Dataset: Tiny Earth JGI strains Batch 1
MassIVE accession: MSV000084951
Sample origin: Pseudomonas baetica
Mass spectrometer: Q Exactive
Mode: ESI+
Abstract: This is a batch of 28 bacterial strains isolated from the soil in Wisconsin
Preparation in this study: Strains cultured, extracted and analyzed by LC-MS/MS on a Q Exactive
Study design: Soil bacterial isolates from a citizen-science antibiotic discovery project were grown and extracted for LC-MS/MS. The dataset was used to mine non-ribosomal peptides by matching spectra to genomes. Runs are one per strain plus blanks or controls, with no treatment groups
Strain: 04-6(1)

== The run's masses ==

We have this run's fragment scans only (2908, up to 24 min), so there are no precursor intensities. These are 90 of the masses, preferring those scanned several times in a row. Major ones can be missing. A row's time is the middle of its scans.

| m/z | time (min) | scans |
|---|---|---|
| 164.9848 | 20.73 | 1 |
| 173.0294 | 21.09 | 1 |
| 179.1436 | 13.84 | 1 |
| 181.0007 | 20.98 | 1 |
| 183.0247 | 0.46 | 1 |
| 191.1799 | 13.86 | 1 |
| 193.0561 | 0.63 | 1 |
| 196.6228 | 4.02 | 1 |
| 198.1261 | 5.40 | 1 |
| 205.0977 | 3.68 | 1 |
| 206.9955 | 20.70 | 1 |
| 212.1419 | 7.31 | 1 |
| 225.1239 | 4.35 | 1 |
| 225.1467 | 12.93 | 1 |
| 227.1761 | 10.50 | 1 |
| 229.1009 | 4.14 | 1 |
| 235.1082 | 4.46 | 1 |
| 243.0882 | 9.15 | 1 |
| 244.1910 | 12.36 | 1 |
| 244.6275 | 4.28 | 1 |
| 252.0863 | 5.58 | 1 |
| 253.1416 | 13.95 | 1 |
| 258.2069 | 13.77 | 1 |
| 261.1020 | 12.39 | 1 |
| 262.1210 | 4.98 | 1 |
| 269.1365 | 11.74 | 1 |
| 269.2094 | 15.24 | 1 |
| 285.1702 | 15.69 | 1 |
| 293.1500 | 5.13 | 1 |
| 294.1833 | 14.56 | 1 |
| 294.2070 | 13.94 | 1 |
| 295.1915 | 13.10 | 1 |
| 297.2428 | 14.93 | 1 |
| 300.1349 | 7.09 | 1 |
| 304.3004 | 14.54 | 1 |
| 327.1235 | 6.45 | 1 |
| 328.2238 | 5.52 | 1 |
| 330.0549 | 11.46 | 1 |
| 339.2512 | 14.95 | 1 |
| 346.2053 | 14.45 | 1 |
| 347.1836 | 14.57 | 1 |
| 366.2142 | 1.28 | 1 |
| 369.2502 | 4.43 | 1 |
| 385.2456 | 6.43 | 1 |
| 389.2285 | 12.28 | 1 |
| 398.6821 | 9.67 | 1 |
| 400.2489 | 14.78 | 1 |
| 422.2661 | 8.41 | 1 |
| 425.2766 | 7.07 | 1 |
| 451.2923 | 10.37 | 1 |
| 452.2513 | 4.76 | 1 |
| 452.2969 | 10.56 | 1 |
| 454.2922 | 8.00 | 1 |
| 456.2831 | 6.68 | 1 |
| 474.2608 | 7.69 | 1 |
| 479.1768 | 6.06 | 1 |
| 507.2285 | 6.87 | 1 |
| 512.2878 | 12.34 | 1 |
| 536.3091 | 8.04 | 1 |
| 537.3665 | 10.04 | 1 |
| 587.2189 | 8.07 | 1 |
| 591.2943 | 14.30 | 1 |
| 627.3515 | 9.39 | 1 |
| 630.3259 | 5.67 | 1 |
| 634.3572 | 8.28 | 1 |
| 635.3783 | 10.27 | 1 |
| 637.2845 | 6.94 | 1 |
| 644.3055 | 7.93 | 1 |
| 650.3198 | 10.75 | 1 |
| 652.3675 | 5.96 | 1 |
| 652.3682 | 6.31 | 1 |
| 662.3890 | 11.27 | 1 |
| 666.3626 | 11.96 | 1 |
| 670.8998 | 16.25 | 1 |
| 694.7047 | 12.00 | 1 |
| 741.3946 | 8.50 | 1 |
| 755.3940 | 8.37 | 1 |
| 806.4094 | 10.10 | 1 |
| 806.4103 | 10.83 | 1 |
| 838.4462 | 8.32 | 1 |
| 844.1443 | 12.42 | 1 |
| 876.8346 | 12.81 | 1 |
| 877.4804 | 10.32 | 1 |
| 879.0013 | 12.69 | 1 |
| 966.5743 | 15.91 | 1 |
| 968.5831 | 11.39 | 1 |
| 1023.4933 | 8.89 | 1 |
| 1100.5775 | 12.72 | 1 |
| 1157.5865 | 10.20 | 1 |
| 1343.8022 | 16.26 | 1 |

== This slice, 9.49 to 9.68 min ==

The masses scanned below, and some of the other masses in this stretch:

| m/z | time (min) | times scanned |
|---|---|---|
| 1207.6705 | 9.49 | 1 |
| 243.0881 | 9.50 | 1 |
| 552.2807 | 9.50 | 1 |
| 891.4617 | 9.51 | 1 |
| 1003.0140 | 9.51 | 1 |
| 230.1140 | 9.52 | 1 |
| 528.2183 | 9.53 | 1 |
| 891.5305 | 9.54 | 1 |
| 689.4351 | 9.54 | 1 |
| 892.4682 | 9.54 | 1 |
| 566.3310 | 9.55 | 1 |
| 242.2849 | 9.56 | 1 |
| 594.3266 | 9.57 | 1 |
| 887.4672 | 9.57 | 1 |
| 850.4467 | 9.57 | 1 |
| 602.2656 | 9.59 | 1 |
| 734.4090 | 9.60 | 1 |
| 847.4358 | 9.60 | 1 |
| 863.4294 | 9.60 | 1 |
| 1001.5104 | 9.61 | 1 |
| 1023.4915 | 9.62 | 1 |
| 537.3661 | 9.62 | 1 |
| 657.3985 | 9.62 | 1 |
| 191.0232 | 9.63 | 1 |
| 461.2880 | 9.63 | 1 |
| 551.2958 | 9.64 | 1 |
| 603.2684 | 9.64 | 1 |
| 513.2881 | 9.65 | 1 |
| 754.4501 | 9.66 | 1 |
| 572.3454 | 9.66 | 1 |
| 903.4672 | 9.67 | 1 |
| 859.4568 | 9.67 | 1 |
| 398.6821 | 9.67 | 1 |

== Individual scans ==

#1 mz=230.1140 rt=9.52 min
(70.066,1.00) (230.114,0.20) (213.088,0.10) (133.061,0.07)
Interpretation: [M+H]+ of C9H15N3O4; a weak lead is prolylasparagine, NC(=O)CC(NC(=O)C1CCCN1)C(=O)O or something close to it.
Assigned peaks:
70.066 C4H8N+ loss of C5H8N2O4
133.061 C4H9N2O3+ loss of C5H7NO
213.088 C9H13N2O4+ loss of NH3
230.114 precursor

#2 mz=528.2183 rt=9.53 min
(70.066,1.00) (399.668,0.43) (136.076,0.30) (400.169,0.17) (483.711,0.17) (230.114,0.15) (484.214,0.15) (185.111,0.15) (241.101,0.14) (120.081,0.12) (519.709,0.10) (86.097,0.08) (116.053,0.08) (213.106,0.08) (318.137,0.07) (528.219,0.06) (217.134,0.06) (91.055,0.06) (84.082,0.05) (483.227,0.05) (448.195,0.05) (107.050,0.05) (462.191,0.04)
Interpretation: Fragments with one fitting formula: 136.076 C8H10NO+, 120.081 C8H10N+, 91.055 C7H7+, 86.097 C5H12N+, 84.082 C5H10N+. Possible markers: 136.076 (tyrosine immonium).

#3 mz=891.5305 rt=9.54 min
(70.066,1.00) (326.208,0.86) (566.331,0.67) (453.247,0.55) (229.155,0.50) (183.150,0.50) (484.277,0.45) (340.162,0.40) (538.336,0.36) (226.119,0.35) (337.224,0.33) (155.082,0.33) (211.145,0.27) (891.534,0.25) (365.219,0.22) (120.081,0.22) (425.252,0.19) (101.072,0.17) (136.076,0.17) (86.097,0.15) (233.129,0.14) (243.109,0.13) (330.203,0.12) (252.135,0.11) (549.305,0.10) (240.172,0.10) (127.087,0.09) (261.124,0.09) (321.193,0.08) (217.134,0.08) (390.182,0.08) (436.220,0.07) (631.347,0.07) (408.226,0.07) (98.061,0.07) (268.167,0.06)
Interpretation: C42H71N10O11+; most likely C42H70N10O11 as [M+H]+. No structure assigned.
Assigned peaks:
70.066 C4H8N+
86.097 C5H12N+
98.061 C5H8NO+
101.072 C4H9N2O+
120.081 C8H10N+
127.087 C6H11N2O+
136.076 C8H10NO+
155.082 C7H11N2O2+
183.150 C10H19N2O+
211.145 C11H19N2O2+
217.134 C13H17N2O+
226.119 C10H16N3O3+
229.155 C11H21N2O3+
233.129 C13H17N2O2+
240.172 C12H22N3O2+
252.135 C12H18N3O3+
261.124 C14H17N2O3+
268.167 C13H22N3O3+
326.208 C16H28N3O4+
330.203 C15H28N3O5+
337.224 C17H29N4O3+
390.182 C23H24N3O3+
549.305 C26H41N6O7+
631.347 C31H47N6O8+
891.534 precursor

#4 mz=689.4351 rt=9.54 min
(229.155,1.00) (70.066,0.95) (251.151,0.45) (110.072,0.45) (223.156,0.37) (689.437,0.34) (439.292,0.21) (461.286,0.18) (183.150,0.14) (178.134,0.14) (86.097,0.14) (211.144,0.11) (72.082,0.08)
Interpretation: [M+H]+ of C34H56N8O7; a weak lead is CC(C)CC(NC(=O)C1CCCN1C(=O)C(CC(C)C)NC(=O)C1CCCN1C(=O)C(CC(C)C)NC(=O)C(N)Cc1cnc[nH]1)C(=O)O or something close to it.
Assigned peaks:
70.066 C4H8N+
72.082 C4H10N+
86.097 C5H12N+
110.072 C5H8N3+
178.134 C10H16N3+
183.150 C10H19N2O+
211.144 C11H19N2O2+
223.156 C11H19N4O+
229.155 C11H21N2O3+
251.151 C12H19N4O2+
461.286 C20H39N5O7+•
689.437 precursor
Candidates for C34H56N8O7 [M+H]+, with the chance of each:
CC(C)CC(NC(=O)C1CCCN1C(=O)C(CC(C)C)NC(=O)C1CCCN1C(=O)C(CC(C)C)NC(=O)C(N)Cc1cnc[nH]1)C(=O)O (31%)
CC(C)CC(N)C(=O)NC(Cc1cnc[nH]1)C(=O)NC(CC(C)C)C(=O)N1CCCC1C(=O)NC(CC(C)C)C(=O)N1CCCC1C(=O)O (4%)
none of these (65%)

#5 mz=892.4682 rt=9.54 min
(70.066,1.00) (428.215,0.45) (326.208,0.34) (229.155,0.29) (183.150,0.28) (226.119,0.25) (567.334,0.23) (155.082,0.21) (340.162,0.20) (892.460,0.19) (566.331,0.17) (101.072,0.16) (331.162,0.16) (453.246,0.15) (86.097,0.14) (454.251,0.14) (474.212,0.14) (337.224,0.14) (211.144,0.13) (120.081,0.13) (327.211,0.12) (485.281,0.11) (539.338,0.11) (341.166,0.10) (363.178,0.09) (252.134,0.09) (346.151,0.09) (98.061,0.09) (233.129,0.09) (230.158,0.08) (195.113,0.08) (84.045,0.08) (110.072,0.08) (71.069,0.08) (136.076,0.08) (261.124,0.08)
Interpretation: C45H63N8O11+; most likely C45H62N8O11 as [M+H]+. No structure assigned. What was isolated is the M+1 isotope of that ion.

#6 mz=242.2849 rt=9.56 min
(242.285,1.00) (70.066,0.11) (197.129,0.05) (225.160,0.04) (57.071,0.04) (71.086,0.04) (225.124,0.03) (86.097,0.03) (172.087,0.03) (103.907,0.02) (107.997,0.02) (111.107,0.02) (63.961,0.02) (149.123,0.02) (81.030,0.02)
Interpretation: Composition C16H36N+; not identified further.

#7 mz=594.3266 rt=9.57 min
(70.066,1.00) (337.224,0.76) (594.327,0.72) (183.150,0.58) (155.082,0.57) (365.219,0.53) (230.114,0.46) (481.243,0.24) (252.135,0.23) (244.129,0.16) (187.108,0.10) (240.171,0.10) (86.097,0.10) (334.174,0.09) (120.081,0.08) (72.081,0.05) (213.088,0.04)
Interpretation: [M+H]+ of C27H43N7O8; a weak lead is CCC(C)C(NC(=O)C1CCCN1C(=O)CNC(=O)C1CCCN1)C(=O)N1CCCC1C(=O)NC(CC(N)=O)C(=O)O or something close to it.
Assigned peaks:
70.066 C4H8N+
72.081 C4H10N+
86.097 C5H12N+
120.081 C8H10N+
155.082 C7H11N2O2+
183.150 C10H19N2O+
187.108 C8H15N2O3+
213.088 C9H13N2O4+
230.114 C9H16N3O4+
244.129 C10H18N3O4+
252.135 C12H18N3O3+
481.243 C21H33N6O7+ loss of C6H11NO
594.327 precursor
Candidates for C27H43N7O8 [M+H]+, with the chance of each:
CCC(C)C(NC(=O)C1CCCN1C(=O)CNC(=O)C1CCCN1)C(=O)N1CCCC1C(=O)NC(CC(N)=O)C(=O)O (35%)
none of these (65%)

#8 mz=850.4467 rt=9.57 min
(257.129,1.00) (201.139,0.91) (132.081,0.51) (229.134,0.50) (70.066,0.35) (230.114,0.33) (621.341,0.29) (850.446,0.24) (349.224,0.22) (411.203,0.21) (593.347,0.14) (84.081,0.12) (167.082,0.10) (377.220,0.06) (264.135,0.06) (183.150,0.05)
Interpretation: Ion formula probably C42H60N9O10+.
Assigned peaks:
70.066 C4H8N+
84.081 C5H10N+
132.081 C9H10N+
167.082 C8H11N2O2+
183.150 C10H19N2O+
201.139 C13H17N2+
229.134 C14H17N2O+
230.114 C9H16N3O4+
257.129 C15H17N2O2+
264.135 C13H18N3O3+
850.446 precursor

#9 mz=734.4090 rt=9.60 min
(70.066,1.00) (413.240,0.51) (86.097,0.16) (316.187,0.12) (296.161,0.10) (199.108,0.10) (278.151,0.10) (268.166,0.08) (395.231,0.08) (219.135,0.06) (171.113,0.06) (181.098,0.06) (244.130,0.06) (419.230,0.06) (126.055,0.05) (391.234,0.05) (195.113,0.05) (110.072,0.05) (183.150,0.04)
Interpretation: Ion formula probably C35H56N7O10+.
Assigned peaks:
70.066 C4H8N+
86.097 C5H12N+
110.072 C5H8N3+
126.055 C6H8NO2+
171.113 C8H15N2O2+
181.098 C9H13N2O2+
183.150 C10H19N2O+
195.113 C10H15N2O2+
199.108 C9H15N2O3+
219.135 C9H19N2O4+
244.130 C10H18N3O4+
268.166 C13H22N3O3+
278.151 C14H20N3O3+
296.161 C14H22N3O4+
316.187 C14H26N3O5+
395.231 C19H31N4O5+

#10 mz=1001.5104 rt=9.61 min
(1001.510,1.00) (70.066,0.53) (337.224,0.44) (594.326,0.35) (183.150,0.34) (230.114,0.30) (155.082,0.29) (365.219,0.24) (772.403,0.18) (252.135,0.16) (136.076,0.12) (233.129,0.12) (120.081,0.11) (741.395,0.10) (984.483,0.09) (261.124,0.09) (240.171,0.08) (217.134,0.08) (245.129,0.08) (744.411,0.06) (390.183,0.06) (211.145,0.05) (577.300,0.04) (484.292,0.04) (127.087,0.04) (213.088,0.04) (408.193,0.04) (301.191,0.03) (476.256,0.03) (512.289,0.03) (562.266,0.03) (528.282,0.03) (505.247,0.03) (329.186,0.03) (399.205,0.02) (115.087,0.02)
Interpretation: [M+H]+ of C50H68N10O12; a weak lead is CCC(C)C(NC(=O)C1CCCN1C(=O)CNC(=O)C1CCCN1C(=O)C(Cc1ccccc1)NC(=O)C1CCCN1C(=O)C(N)Cc1ccc(O)cc1)C(=O)N1CCCC1C(=O)NC(CC(N)=O)C(=O)O or something close to it.
Assigned peaks:
70.066 C4H8N+
115.087 C5H11N2O+
120.081 C8H10N+
127.087 C6H11N2O+
136.076 C8H10NO+
155.082 C7H11N2O2+
183.150 C10H19N2O+
211.145 C11H19N2O2+
213.088 C9H13N2O4+
217.134 C13H17N2O+
230.114 C9H16N3O4+
233.129 C13H17N2O2+
240.171 C12H22N3O2+
245.129 C14H17N2O2+
252.135 C12H18N3O3+
261.124 C14H17N2O3+
301.191 C18H25N2O2+
390.183 C23H24N3O3+
408.193 C23H26N3O4+
741.395 C36H53N8O9+
984.483 C50H66N9O12+ loss of NH3
1001.510 precursor

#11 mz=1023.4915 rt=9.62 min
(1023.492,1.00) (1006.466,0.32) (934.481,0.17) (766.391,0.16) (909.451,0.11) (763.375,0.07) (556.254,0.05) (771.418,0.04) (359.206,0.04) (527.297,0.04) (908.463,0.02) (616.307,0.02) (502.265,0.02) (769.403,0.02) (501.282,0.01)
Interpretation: C50H68N10NaO12+; most likely C50H68N10O12 as [M+Na]+. No structure assigned. Class: Carboxylic acids and derivatives.
Assigned peaks:
1006.466 C50H65N9NaO12+ loss of NH3
1023.492 precursor

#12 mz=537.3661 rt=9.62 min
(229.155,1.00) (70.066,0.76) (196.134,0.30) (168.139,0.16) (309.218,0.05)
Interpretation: C28H49N4O6+; most likely C28H48N4O6 as [M+H]+. No structure assigned.
Assigned peaks:
70.066 C4H8N+
168.139 C10H18NO+
196.134 C11H18NO2+
229.155 C11H21N2O3+
309.218 C17H29N2O3+

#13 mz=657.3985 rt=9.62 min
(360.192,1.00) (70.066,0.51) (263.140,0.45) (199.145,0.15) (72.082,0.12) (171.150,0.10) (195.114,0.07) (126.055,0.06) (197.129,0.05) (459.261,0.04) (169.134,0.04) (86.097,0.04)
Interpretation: [M+H]+ of C34H52N6O7; a weak lead is CC(C)C(N)C(=O)NC(C(=O)NC(C(=O)N1CCCC1C(=O)N1CCCC1C(=O)NC(Cc1ccccc1)C(=O)O)C(C)C)C(C)C or something close to it. Class: Polypeptides.
Assigned peaks:
70.066 C4H8N+
72.082 C4H10N+
86.097 C5H12N+
126.055 C6H8NO2+
169.134 C9H17N2O+
171.150 C9H19N2O+
195.114 C10H15N2O2+
197.129 C10H17N2O2+
199.145 C10H19N2O2+
263.140 C14H19N2O3+
360.192 C19H26N3O4+
459.261 C24H35N4O5+ loss of C10H18N2O2

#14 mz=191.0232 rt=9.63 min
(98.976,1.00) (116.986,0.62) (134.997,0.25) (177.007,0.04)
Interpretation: Probably not a sample metabolite as such: calcium adduct ion, CaC5H11O5+.

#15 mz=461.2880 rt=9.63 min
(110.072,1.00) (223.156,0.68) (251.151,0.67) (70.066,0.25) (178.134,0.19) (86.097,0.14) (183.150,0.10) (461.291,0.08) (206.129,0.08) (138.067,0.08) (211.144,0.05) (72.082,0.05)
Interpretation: Fragments with one fitting formula: 138.067 C6H8N3O+, 110.072 C5H8N3+, 86.097 C5H12N+. Possible markers: 110.072 (histidine immonium). Candidate ion formulas, none certain: C23H37N6O4+ 0.14.

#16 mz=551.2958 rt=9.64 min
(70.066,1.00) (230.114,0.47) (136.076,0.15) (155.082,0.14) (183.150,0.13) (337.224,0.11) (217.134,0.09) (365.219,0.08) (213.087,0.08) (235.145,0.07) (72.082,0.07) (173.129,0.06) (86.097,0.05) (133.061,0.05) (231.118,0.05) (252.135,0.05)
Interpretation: Fragments with one fitting formula: 173.129 C8H17N2O2+, 155.082 C7H11N2O2+, 136.076 C8H10NO+, 86.097 C5H12N+. Possible markers: 136.076 (tyrosine immonium).

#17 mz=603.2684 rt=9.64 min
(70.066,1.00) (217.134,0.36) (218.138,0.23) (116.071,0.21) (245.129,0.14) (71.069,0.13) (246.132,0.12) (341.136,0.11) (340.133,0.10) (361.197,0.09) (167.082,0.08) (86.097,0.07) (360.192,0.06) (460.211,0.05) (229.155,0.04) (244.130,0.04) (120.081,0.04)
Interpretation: C29H40N5O7S+; most likely C29H39N5O7S as [M+H]+. No structure assigned. Class: Polypeptides. What was isolated is the M+1 isotope of that ion.

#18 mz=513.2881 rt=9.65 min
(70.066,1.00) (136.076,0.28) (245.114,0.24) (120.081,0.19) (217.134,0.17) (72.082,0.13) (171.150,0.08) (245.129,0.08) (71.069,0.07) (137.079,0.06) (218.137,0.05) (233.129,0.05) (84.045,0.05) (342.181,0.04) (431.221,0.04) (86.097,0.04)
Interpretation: Fragments with one fitting formula: 171.150 C9H19N2O+, 136.076 C8H10NO+, 120.081 C8H10N+. Possible markers: 136.076 (tyrosine immonium), 120.081 (phenylalanine immonium).

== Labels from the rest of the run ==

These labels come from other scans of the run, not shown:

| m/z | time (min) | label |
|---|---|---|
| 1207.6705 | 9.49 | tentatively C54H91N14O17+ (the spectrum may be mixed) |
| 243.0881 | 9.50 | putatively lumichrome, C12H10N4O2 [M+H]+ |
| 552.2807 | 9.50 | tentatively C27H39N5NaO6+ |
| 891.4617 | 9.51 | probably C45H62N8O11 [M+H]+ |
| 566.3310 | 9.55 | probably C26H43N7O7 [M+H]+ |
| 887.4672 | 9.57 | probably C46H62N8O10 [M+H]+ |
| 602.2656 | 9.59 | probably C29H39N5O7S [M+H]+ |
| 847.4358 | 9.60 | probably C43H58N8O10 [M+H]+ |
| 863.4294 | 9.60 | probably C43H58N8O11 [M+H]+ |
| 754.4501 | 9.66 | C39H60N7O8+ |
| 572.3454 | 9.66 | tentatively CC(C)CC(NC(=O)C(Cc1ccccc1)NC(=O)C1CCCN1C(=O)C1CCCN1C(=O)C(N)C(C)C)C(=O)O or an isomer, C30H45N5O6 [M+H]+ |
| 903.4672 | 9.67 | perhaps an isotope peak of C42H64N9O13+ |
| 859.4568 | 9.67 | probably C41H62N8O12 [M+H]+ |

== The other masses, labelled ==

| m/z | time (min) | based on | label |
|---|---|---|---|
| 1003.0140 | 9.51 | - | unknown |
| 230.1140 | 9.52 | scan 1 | tentatively prolylasparagine or an isomer, C9H15N3O4 [M+H]+ |
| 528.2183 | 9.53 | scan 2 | unknown |
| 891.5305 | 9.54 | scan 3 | probably C42H70N10O11 [M+H]+ |
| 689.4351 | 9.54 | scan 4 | tentatively CC(C)CC(NC(=O)C1CCCN1C(=O)C(CC(C)C)NC(=O)C1CCCN1C(=O)C(CC(C)C)NC(=O)C(N)Cc1cnc[nH]1)C(=O)O or an isomer, C34H56N8O7 [M+H]+ |
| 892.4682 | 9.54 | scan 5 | perhaps an isotope peak of C45H63N8O11+ |
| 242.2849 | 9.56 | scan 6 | probably C16H36N+ |
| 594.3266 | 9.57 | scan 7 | tentatively CCC(C)C(NC(=O)C1CCCN1C(=O)CNC(=O)C1CCCN1)C(=O)N1CCCC1C(=O)NC(CC(N)=O)C(=O)O or an isomer, C27H43N7O8 [M+H]+ |
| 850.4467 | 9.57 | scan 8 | tentatively C42H60N9O10+ |
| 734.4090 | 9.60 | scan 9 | tentatively C35H56N7O10+ |
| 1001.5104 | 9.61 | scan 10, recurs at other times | tentatively CCC(C)C(NC(=O)C1CCCN1C(=O)CNC(=O)C1CCCN1C(=O)C(Cc1ccccc1)NC(=O)C1CCCN1C(=O)C(N)Cc1ccc(O)cc1)C(=O)N1CCCC1C(=O)NC(CC(N)=O)C(=O)O or an isomer, C50H68N10O12 [M+H]+ (perhaps background, or a peak's tail) |
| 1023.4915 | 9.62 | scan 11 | probably C50H68N10O12 [M+Na]+ |
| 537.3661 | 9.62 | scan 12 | probably C28H48N4O6 [M+H]+ |
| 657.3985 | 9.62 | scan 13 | tentatively CC(C)C(N)C(=O)NC(C(=O)NC(C(=O)N1CCCC1C(=O)N1CCCC1C(=O)NC(Cc1ccccc1)C(=O)O)C(C)C)C(C)C or an isomer, C34H52N6O7 [M+H]+ |
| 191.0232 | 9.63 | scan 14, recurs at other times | probably a calcium adduct ion (perhaps background, or a peak's tail) |
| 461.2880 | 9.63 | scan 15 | unknown |
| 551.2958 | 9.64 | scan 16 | unknown |
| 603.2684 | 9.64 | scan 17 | perhaps an isotope peak of C29H40N5O7S+ |
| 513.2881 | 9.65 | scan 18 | unknown |
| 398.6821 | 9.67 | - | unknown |